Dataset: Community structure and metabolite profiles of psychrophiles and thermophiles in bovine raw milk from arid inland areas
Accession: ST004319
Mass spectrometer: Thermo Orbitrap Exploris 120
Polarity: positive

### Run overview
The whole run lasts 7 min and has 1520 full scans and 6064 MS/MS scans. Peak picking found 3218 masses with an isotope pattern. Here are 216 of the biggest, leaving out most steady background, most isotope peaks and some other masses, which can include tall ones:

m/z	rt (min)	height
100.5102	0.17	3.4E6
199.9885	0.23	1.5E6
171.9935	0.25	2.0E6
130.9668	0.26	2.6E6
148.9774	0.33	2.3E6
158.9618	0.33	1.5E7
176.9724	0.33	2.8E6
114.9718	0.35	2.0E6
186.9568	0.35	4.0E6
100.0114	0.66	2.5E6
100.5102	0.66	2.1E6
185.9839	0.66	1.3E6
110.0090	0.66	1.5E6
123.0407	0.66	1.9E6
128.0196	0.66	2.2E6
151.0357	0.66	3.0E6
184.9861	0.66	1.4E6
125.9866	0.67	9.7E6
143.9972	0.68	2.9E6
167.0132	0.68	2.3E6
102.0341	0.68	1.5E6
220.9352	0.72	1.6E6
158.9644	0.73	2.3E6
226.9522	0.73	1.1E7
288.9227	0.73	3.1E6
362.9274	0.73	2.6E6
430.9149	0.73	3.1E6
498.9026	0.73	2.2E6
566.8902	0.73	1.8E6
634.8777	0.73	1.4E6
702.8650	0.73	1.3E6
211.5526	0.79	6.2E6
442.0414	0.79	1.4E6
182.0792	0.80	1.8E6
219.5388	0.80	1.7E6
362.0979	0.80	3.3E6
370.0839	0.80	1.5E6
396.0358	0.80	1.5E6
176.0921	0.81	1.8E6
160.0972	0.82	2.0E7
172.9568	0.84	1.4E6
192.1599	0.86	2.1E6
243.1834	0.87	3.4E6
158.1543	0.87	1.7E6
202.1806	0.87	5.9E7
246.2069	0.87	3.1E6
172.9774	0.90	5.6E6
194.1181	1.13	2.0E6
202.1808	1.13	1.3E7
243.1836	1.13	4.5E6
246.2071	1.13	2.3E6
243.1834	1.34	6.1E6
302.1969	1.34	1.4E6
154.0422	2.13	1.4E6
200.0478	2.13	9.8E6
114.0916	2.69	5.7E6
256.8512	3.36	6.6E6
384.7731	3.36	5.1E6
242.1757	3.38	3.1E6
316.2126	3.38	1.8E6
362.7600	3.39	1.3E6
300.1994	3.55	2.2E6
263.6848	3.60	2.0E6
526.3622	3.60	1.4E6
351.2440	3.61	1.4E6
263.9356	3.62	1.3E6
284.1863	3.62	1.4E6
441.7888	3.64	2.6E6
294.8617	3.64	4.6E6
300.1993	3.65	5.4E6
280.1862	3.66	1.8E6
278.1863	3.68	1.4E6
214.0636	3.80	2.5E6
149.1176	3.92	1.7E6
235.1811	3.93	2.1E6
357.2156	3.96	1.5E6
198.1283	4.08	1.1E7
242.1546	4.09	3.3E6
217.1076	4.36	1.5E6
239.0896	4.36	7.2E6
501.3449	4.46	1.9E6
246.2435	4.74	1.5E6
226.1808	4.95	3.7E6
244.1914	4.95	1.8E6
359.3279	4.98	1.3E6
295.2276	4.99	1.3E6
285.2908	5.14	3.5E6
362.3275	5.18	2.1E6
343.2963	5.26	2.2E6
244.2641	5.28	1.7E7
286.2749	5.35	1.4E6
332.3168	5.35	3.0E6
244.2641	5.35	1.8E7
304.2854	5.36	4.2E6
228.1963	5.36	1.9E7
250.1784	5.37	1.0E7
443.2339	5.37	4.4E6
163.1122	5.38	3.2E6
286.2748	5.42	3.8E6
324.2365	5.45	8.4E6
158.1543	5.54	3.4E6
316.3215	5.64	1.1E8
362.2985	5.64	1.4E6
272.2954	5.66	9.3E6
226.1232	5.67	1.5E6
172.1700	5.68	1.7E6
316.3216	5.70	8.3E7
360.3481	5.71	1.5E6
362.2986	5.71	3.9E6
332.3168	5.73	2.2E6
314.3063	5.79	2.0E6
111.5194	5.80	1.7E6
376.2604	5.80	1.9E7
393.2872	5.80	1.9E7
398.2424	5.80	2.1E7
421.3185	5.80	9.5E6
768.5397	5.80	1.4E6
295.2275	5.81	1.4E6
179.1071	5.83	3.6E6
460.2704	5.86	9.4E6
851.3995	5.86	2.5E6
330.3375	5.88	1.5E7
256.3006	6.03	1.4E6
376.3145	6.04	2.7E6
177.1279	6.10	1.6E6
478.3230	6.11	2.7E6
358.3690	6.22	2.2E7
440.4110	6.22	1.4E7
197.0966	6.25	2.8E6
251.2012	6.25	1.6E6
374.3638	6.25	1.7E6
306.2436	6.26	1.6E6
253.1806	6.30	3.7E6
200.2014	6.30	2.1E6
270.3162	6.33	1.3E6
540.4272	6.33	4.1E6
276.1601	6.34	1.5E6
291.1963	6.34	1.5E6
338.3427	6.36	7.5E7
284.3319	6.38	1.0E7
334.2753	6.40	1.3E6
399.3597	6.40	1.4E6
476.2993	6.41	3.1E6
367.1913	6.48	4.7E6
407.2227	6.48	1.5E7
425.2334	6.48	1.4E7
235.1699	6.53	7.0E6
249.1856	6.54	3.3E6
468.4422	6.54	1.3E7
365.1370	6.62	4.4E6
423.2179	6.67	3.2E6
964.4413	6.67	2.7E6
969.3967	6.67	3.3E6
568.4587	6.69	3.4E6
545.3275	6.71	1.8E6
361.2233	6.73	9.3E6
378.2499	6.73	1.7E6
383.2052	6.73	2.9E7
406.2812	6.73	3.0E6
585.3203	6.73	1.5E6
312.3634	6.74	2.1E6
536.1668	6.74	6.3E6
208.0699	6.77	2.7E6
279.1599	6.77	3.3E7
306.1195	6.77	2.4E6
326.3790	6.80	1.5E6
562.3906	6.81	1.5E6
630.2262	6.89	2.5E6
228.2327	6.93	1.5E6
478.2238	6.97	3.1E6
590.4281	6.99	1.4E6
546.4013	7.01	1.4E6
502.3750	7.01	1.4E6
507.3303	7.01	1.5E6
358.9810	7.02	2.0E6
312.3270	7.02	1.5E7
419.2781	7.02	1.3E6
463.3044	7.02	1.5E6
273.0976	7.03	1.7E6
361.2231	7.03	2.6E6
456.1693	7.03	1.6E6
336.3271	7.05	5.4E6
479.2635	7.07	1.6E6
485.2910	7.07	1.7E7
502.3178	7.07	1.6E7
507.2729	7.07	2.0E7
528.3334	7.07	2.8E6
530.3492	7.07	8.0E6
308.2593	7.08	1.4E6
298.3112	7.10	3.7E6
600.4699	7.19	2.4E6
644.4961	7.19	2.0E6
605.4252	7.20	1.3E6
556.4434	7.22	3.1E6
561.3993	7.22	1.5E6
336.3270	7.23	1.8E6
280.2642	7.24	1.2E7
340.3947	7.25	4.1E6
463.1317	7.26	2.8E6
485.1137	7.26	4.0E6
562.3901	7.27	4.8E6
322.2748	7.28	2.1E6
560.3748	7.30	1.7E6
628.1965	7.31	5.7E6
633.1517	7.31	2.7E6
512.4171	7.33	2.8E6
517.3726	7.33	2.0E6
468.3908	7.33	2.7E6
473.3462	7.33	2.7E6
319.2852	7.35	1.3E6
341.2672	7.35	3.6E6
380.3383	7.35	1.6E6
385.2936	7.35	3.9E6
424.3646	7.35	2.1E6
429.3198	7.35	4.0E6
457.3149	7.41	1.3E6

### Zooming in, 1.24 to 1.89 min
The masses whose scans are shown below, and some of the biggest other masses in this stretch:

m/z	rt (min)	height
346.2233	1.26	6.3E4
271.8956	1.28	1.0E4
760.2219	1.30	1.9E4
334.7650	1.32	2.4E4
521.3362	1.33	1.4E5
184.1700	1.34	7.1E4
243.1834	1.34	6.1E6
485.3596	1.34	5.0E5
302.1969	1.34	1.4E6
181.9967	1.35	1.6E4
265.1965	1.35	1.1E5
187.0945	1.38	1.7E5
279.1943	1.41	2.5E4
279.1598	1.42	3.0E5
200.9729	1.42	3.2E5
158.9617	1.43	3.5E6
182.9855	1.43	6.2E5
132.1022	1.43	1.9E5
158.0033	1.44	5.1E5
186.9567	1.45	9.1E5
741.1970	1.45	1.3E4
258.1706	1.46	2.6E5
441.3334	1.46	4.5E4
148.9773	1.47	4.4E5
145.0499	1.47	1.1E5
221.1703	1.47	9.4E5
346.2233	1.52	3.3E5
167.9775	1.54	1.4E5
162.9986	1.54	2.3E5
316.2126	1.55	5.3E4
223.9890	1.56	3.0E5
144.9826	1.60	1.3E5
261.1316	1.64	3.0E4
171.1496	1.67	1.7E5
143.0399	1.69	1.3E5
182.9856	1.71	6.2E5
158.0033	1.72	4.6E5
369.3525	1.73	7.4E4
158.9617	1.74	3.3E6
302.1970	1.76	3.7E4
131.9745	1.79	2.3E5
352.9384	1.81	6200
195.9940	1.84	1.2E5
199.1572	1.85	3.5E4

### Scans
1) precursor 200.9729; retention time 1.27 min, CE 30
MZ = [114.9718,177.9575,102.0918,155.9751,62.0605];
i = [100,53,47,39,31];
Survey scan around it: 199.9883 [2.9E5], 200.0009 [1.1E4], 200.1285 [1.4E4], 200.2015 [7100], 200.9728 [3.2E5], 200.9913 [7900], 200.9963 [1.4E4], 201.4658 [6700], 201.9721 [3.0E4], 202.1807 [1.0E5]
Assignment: Reads as iron adduct ion (FeC5H7NO4+). Estimated probability 0.60.

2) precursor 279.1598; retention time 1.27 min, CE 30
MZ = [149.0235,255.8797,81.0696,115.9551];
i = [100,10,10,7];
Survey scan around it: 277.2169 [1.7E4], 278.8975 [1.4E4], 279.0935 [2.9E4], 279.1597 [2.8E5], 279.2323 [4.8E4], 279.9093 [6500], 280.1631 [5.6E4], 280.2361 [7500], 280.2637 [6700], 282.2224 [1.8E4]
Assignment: Likely formula C16H22O4 ([M+H]+, ion C16H23O4+). Estimated probability 0.89. Class: Benzene and substituted derivatives.
Fragment ions: m/z 81.0696 C6H9+ loss of C10H14O4; m/z 149.0235 C8H5O3+ loss of C8H18O

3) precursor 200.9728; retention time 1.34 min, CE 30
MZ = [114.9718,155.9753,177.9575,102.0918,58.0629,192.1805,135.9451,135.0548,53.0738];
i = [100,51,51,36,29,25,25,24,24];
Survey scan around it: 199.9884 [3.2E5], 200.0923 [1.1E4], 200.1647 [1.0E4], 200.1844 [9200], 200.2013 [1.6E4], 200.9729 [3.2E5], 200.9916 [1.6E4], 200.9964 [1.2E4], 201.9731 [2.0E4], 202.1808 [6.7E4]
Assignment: Reads as inorganic or metal-containing ion. A better scan would help confirm this. Estimated probability 0.78.

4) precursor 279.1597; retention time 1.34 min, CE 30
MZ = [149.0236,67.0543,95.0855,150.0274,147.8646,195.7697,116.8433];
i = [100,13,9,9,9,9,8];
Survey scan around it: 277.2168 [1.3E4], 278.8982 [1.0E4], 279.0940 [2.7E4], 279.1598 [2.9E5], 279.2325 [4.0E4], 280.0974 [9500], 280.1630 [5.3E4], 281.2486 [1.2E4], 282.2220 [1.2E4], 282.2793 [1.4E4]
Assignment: Tentatively Dibutyl phthalate, CCCCOC(=O)c1ccccc1C(=O)OCCCC or a related isomer (C16H22O4, [M+H]+). Estimated probability 0.65.
Fragment ions: m/z 67.0543 C5H7+; m/z 95.0855 C7H11+ loss of C9H12O4; m/z 149.0236 C8H5O3+ loss of C8H18O

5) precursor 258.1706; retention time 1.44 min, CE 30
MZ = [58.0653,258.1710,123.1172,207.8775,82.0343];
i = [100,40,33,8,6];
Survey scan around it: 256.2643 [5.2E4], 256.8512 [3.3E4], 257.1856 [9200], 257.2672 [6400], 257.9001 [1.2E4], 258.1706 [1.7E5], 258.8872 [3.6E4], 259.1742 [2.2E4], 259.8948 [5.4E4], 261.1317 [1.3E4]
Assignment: The ion is C13H24NO4+. Estimated probability 0.95.
Fragment ions: m/z 58.0653 C3H8N+; m/z 123.1172 C9H15+ loss of C4H9NO4; m/z 258.1710 C13H24NO4+ precursor

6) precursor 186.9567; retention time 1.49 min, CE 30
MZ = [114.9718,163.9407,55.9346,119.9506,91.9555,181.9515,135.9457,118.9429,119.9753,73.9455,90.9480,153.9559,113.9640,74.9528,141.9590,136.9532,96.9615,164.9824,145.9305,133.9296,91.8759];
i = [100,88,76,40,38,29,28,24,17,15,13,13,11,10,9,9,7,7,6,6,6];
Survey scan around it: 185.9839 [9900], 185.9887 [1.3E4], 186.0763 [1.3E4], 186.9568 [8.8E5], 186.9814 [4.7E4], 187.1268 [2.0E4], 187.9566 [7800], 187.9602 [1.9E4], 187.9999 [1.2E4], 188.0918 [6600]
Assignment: Reads as inorganic or metal-containing ion. Estimated probability 0.80.

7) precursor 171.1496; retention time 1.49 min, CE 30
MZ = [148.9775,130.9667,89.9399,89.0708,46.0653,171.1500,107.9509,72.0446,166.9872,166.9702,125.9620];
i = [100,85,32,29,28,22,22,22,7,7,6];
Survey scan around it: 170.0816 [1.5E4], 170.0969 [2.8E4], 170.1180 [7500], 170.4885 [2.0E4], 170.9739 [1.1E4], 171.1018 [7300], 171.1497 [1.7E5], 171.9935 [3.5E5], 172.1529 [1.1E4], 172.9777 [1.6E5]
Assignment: Tentative composition C9H19N2O+. Much of the strong signal is not assigned to this ion.

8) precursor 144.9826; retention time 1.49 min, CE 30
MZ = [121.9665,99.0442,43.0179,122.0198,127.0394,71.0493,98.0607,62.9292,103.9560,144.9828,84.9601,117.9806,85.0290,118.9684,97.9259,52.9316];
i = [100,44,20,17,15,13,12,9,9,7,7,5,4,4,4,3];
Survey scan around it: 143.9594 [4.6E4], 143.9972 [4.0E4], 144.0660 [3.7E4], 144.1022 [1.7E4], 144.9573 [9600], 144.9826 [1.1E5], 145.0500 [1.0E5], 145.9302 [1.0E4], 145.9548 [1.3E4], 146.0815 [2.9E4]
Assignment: Reads as inorganic or metal-containing ion. A better scan would help confirm this. Estimated probability 0.78. The spectrum may be mixed.

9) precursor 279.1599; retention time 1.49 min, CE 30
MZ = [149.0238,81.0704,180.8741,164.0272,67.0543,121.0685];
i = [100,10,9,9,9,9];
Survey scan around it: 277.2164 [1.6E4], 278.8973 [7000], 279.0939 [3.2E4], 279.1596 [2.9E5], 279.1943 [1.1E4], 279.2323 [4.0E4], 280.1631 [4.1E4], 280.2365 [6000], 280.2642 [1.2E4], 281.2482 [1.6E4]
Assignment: Tentatively Dibutyl phthalate, CCCCOC(=O)c1ccccc1C(=O)OCCCC or a related isomer (C16H22O4, [M+H]+). Estimated probability 0.64. Class: Benzene and substituted derivatives.
Fragment ions: m/z 67.0543 C5H7+; m/z 81.0704 C6H9+ loss of C10H14O4; m/z 149.0238 C8H5O3+ loss of C8H18O

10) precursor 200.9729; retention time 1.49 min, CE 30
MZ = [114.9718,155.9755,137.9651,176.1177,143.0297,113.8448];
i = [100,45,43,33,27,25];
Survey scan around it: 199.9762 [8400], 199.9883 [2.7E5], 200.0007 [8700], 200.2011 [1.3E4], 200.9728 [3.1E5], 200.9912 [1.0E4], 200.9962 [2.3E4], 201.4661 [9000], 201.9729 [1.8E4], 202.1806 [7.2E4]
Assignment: Reads as inorganic or metal-containing ion. Estimated probability 0.80.

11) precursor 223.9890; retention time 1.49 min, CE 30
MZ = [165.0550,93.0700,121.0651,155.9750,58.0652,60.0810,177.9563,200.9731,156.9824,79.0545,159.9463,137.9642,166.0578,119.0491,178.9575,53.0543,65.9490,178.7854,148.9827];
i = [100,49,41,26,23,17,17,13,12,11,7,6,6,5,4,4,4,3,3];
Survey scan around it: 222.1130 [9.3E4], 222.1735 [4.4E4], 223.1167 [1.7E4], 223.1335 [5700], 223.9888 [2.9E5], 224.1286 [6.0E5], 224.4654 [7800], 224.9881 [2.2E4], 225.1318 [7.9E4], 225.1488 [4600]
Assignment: Formula: undetermined. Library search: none. The spectrum may be mixed.

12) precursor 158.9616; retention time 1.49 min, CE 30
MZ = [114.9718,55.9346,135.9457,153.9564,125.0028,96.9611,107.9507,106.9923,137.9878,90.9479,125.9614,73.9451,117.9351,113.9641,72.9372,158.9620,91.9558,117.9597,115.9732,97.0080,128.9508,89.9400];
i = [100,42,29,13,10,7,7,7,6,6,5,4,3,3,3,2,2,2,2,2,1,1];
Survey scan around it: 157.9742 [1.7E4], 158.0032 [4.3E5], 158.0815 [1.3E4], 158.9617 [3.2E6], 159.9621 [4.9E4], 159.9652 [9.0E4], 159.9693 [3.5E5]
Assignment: Reads as salt cluster ion. Estimated probability 0.80.

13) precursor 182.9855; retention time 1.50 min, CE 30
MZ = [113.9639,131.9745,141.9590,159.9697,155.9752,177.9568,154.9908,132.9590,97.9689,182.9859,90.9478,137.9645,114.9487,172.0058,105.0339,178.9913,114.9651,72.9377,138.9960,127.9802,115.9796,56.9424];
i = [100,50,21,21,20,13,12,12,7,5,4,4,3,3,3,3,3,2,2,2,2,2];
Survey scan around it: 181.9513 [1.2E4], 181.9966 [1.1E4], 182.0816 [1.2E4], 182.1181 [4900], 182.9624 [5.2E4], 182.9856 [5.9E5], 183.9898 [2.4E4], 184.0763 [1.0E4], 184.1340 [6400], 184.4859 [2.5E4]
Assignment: Reads as inorganic or metal-containing ion. Estimated probability 0.80.

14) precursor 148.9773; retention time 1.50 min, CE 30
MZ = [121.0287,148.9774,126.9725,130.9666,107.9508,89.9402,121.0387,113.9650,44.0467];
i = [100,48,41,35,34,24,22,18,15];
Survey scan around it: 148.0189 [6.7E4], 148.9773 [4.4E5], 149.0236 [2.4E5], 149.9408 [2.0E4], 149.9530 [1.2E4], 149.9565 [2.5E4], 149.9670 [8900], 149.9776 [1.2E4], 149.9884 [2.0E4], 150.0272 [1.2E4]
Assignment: Reads as iron adduct ion (FeC3H6N2Na+). Estimated probability 0.95.

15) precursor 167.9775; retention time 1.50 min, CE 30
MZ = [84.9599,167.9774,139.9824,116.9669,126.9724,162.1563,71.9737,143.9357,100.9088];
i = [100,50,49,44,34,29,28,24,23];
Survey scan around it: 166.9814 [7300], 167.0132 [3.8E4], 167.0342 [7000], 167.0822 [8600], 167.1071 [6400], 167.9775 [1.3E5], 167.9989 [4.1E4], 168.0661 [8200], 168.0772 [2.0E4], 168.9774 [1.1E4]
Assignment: Reads as inorganic or metal-containing ion. Estimated probability 0.80.

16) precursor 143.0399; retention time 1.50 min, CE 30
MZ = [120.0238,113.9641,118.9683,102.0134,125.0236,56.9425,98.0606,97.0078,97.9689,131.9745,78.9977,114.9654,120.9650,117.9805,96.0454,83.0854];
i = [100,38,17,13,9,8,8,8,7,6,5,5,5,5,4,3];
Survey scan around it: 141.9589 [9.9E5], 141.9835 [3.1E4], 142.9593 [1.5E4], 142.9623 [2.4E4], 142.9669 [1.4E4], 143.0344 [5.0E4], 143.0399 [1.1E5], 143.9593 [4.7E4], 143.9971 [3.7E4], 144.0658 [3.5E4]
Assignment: By mass alone: 98.0606 C5H8NO+. Formula: undetermined. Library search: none. The spectrum may be mixed.

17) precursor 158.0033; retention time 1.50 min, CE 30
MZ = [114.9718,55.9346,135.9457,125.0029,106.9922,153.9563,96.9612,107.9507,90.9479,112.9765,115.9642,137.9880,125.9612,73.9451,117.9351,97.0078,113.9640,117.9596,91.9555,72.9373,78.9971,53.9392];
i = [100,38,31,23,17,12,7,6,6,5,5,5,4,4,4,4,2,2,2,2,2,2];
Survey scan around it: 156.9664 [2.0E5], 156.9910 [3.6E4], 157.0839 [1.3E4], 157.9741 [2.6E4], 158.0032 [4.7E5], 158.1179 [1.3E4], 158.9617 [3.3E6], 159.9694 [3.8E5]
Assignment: Reads as inorganic or metal-containing ion. Estimated probability 0.80.

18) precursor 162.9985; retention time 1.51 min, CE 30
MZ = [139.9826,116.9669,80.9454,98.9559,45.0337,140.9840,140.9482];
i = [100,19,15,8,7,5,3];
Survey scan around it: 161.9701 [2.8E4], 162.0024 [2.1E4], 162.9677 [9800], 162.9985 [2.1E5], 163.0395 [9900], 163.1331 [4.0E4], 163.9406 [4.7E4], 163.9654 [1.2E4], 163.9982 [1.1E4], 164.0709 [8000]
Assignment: Reads as inorganic or metal-containing ion. Estimated probability 0.80.

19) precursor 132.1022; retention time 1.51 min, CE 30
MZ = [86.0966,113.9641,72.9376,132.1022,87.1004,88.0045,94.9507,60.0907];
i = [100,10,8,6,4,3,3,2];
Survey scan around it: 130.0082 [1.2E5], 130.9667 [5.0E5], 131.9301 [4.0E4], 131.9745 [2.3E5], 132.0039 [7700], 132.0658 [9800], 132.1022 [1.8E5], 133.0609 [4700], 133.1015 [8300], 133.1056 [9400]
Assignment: Tentatively Isoleucine, CCC(C)C(N)C(=O)O or a related isomer (C6H13NO2, [M+H]+). Estimated probability 0.60. The spectrum may be mixed.
Fragment ions: m/z 86.0966 C5H12N+ loss of CH2O2; m/z 132.1022 C6H14NO2+ precursor

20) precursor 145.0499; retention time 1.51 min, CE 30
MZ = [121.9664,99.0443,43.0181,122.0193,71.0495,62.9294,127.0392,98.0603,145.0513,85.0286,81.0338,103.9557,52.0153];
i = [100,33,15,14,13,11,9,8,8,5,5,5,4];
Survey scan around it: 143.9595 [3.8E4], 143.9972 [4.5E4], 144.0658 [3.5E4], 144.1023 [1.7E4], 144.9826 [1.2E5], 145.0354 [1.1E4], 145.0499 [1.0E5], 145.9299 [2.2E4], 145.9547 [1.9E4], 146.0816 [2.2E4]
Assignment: The ion is C6H9O4+. Much of the strong signal is not assigned to this ion. The spectrum may be mixed.

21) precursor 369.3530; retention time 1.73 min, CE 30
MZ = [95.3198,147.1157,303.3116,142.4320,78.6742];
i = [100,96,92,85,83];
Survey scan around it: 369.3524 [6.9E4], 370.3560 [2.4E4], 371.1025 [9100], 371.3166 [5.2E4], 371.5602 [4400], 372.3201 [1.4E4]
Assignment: The ion is C27H45+. A better scan would help confirm this. Much of the strong signal is not assigned to this ion.

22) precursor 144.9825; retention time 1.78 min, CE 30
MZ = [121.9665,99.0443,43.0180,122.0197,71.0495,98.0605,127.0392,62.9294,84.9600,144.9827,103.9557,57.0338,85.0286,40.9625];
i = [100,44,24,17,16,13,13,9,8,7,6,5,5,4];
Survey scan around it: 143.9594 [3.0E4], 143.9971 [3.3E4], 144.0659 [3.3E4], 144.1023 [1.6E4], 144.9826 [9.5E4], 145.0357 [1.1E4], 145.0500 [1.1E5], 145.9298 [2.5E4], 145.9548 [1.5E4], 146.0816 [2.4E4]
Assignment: Reads as inorganic or metal-containing ion. A better scan would help confirm this. Estimated probability 0.78. The spectrum may be mixed.

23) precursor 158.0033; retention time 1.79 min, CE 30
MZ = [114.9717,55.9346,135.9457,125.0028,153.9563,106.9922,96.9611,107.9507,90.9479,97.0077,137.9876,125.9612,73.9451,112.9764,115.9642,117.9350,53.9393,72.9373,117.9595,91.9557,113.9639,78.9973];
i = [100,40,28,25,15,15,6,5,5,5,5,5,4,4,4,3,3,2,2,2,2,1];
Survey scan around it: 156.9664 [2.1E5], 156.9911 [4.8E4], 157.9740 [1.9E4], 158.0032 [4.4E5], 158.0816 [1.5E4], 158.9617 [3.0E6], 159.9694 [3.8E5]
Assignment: Reads as inorganic or metal-containing ion. Estimated probability 0.80.

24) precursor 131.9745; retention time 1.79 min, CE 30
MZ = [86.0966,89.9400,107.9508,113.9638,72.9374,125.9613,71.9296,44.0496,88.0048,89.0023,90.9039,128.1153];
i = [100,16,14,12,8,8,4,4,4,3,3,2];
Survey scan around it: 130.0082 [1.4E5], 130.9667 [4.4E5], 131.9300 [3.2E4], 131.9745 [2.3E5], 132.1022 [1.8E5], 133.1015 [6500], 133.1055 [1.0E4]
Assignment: Reads as iron adduct ion (FeC2H6NO2+). A better scan would help confirm this. Estimated probability 0.95. The spectrum may be mixed.

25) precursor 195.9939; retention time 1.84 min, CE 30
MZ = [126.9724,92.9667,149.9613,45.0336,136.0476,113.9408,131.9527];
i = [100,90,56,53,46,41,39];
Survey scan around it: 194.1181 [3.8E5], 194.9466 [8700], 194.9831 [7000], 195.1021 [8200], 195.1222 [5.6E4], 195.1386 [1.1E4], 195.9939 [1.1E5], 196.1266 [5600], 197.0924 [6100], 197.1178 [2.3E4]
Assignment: Reads as inorganic or metal-containing ion. Estimated probability 0.80.

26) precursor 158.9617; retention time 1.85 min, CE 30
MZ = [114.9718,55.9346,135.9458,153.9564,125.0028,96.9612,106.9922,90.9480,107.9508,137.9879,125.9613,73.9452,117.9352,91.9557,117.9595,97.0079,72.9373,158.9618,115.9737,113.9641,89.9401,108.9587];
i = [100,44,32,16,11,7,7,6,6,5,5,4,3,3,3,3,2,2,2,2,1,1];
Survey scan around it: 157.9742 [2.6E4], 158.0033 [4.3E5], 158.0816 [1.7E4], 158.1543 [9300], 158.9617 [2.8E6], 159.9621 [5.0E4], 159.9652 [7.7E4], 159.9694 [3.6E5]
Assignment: Reads as salt cluster ion. Estimated probability 0.80.

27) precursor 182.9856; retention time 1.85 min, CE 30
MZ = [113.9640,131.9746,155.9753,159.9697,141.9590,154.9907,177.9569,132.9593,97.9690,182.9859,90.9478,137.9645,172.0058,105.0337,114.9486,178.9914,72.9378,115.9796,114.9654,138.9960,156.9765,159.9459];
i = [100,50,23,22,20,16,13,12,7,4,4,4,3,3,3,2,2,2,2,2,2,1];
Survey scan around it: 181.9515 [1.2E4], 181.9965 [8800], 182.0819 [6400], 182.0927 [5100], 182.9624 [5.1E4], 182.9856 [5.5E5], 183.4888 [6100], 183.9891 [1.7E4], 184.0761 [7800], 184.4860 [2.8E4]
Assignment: Reads as inorganic or metal-containing ion. Estimated probability 0.80.

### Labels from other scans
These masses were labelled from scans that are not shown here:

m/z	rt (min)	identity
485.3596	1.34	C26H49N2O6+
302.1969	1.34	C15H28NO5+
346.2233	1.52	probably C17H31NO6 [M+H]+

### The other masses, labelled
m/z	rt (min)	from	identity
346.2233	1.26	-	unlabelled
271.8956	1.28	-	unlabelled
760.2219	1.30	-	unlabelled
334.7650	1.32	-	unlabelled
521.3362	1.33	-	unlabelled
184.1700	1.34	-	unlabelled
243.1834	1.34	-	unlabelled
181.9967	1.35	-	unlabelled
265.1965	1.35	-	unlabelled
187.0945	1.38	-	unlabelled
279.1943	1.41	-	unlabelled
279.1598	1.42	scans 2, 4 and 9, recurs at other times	tentatively Dibutyl phthalate or an isomer, C16H22O4 [M+H]+, usually a lab contaminant (perhaps background, or a peak's tail)
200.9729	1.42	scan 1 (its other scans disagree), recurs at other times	probably an iron adduct ion (perhaps background, or a peak's tail)
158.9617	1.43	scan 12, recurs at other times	probably a salt cluster ion (perhaps background, or a peak's tail)
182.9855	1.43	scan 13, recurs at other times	probably an inorganic or metal-containing ion (perhaps background, or a peak's tail)
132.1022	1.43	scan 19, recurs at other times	tentatively Isoleucine or an isomer, C6H13NO2 [M+H]+ (the spectrum may be mixed) (perhaps background, or a peak's tail)
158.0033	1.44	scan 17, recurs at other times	probably an inorganic or metal-containing ion (perhaps background, or a peak's tail)
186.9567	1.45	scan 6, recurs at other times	probably an inorganic or metal-containing ion (perhaps background, or a peak's tail)
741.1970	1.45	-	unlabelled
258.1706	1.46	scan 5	C13H24NO4+
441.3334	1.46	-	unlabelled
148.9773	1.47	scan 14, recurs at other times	probably an iron adduct ion (perhaps background, or a peak's tail)
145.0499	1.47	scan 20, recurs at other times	probably C6H9O4+ (the spectrum may be mixed) (perhaps background, or a peak's tail)
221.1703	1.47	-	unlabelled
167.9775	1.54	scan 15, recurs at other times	probably an inorganic or metal-containing ion (perhaps background, or a peak's tail)
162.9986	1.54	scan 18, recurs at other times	probably an inorganic or metal-containing ion (perhaps background, or a peak's tail)
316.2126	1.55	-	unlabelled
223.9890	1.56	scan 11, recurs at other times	unlabelled (perhaps background, or a peak's tail)
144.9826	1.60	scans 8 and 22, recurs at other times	probably an inorganic or metal-containing ion (perhaps background, or a peak's tail)
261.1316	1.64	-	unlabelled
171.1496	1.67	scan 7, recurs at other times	tentatively C9H19N2O+ (the spectrum may be mixed) (perhaps background, or a peak's tail)
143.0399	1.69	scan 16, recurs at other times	unlabelled (perhaps background, or a peak's tail)
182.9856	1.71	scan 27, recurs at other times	probably an inorganic or metal-containing ion (perhaps background, or a peak's tail)
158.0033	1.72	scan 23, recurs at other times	probably an inorganic or metal-containing ion (perhaps background, or a peak's tail)
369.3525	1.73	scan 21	probably C27H45+ (the spectrum may be mixed)
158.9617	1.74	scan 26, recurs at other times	probably a salt cluster ion (perhaps background, or a peak's tail)
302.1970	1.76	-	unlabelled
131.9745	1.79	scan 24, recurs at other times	probably an iron adduct ion (perhaps background, or a peak's tail)
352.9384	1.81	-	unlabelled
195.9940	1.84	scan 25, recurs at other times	probably an inorganic or metal-containing ion (perhaps background, or a peak's tail)
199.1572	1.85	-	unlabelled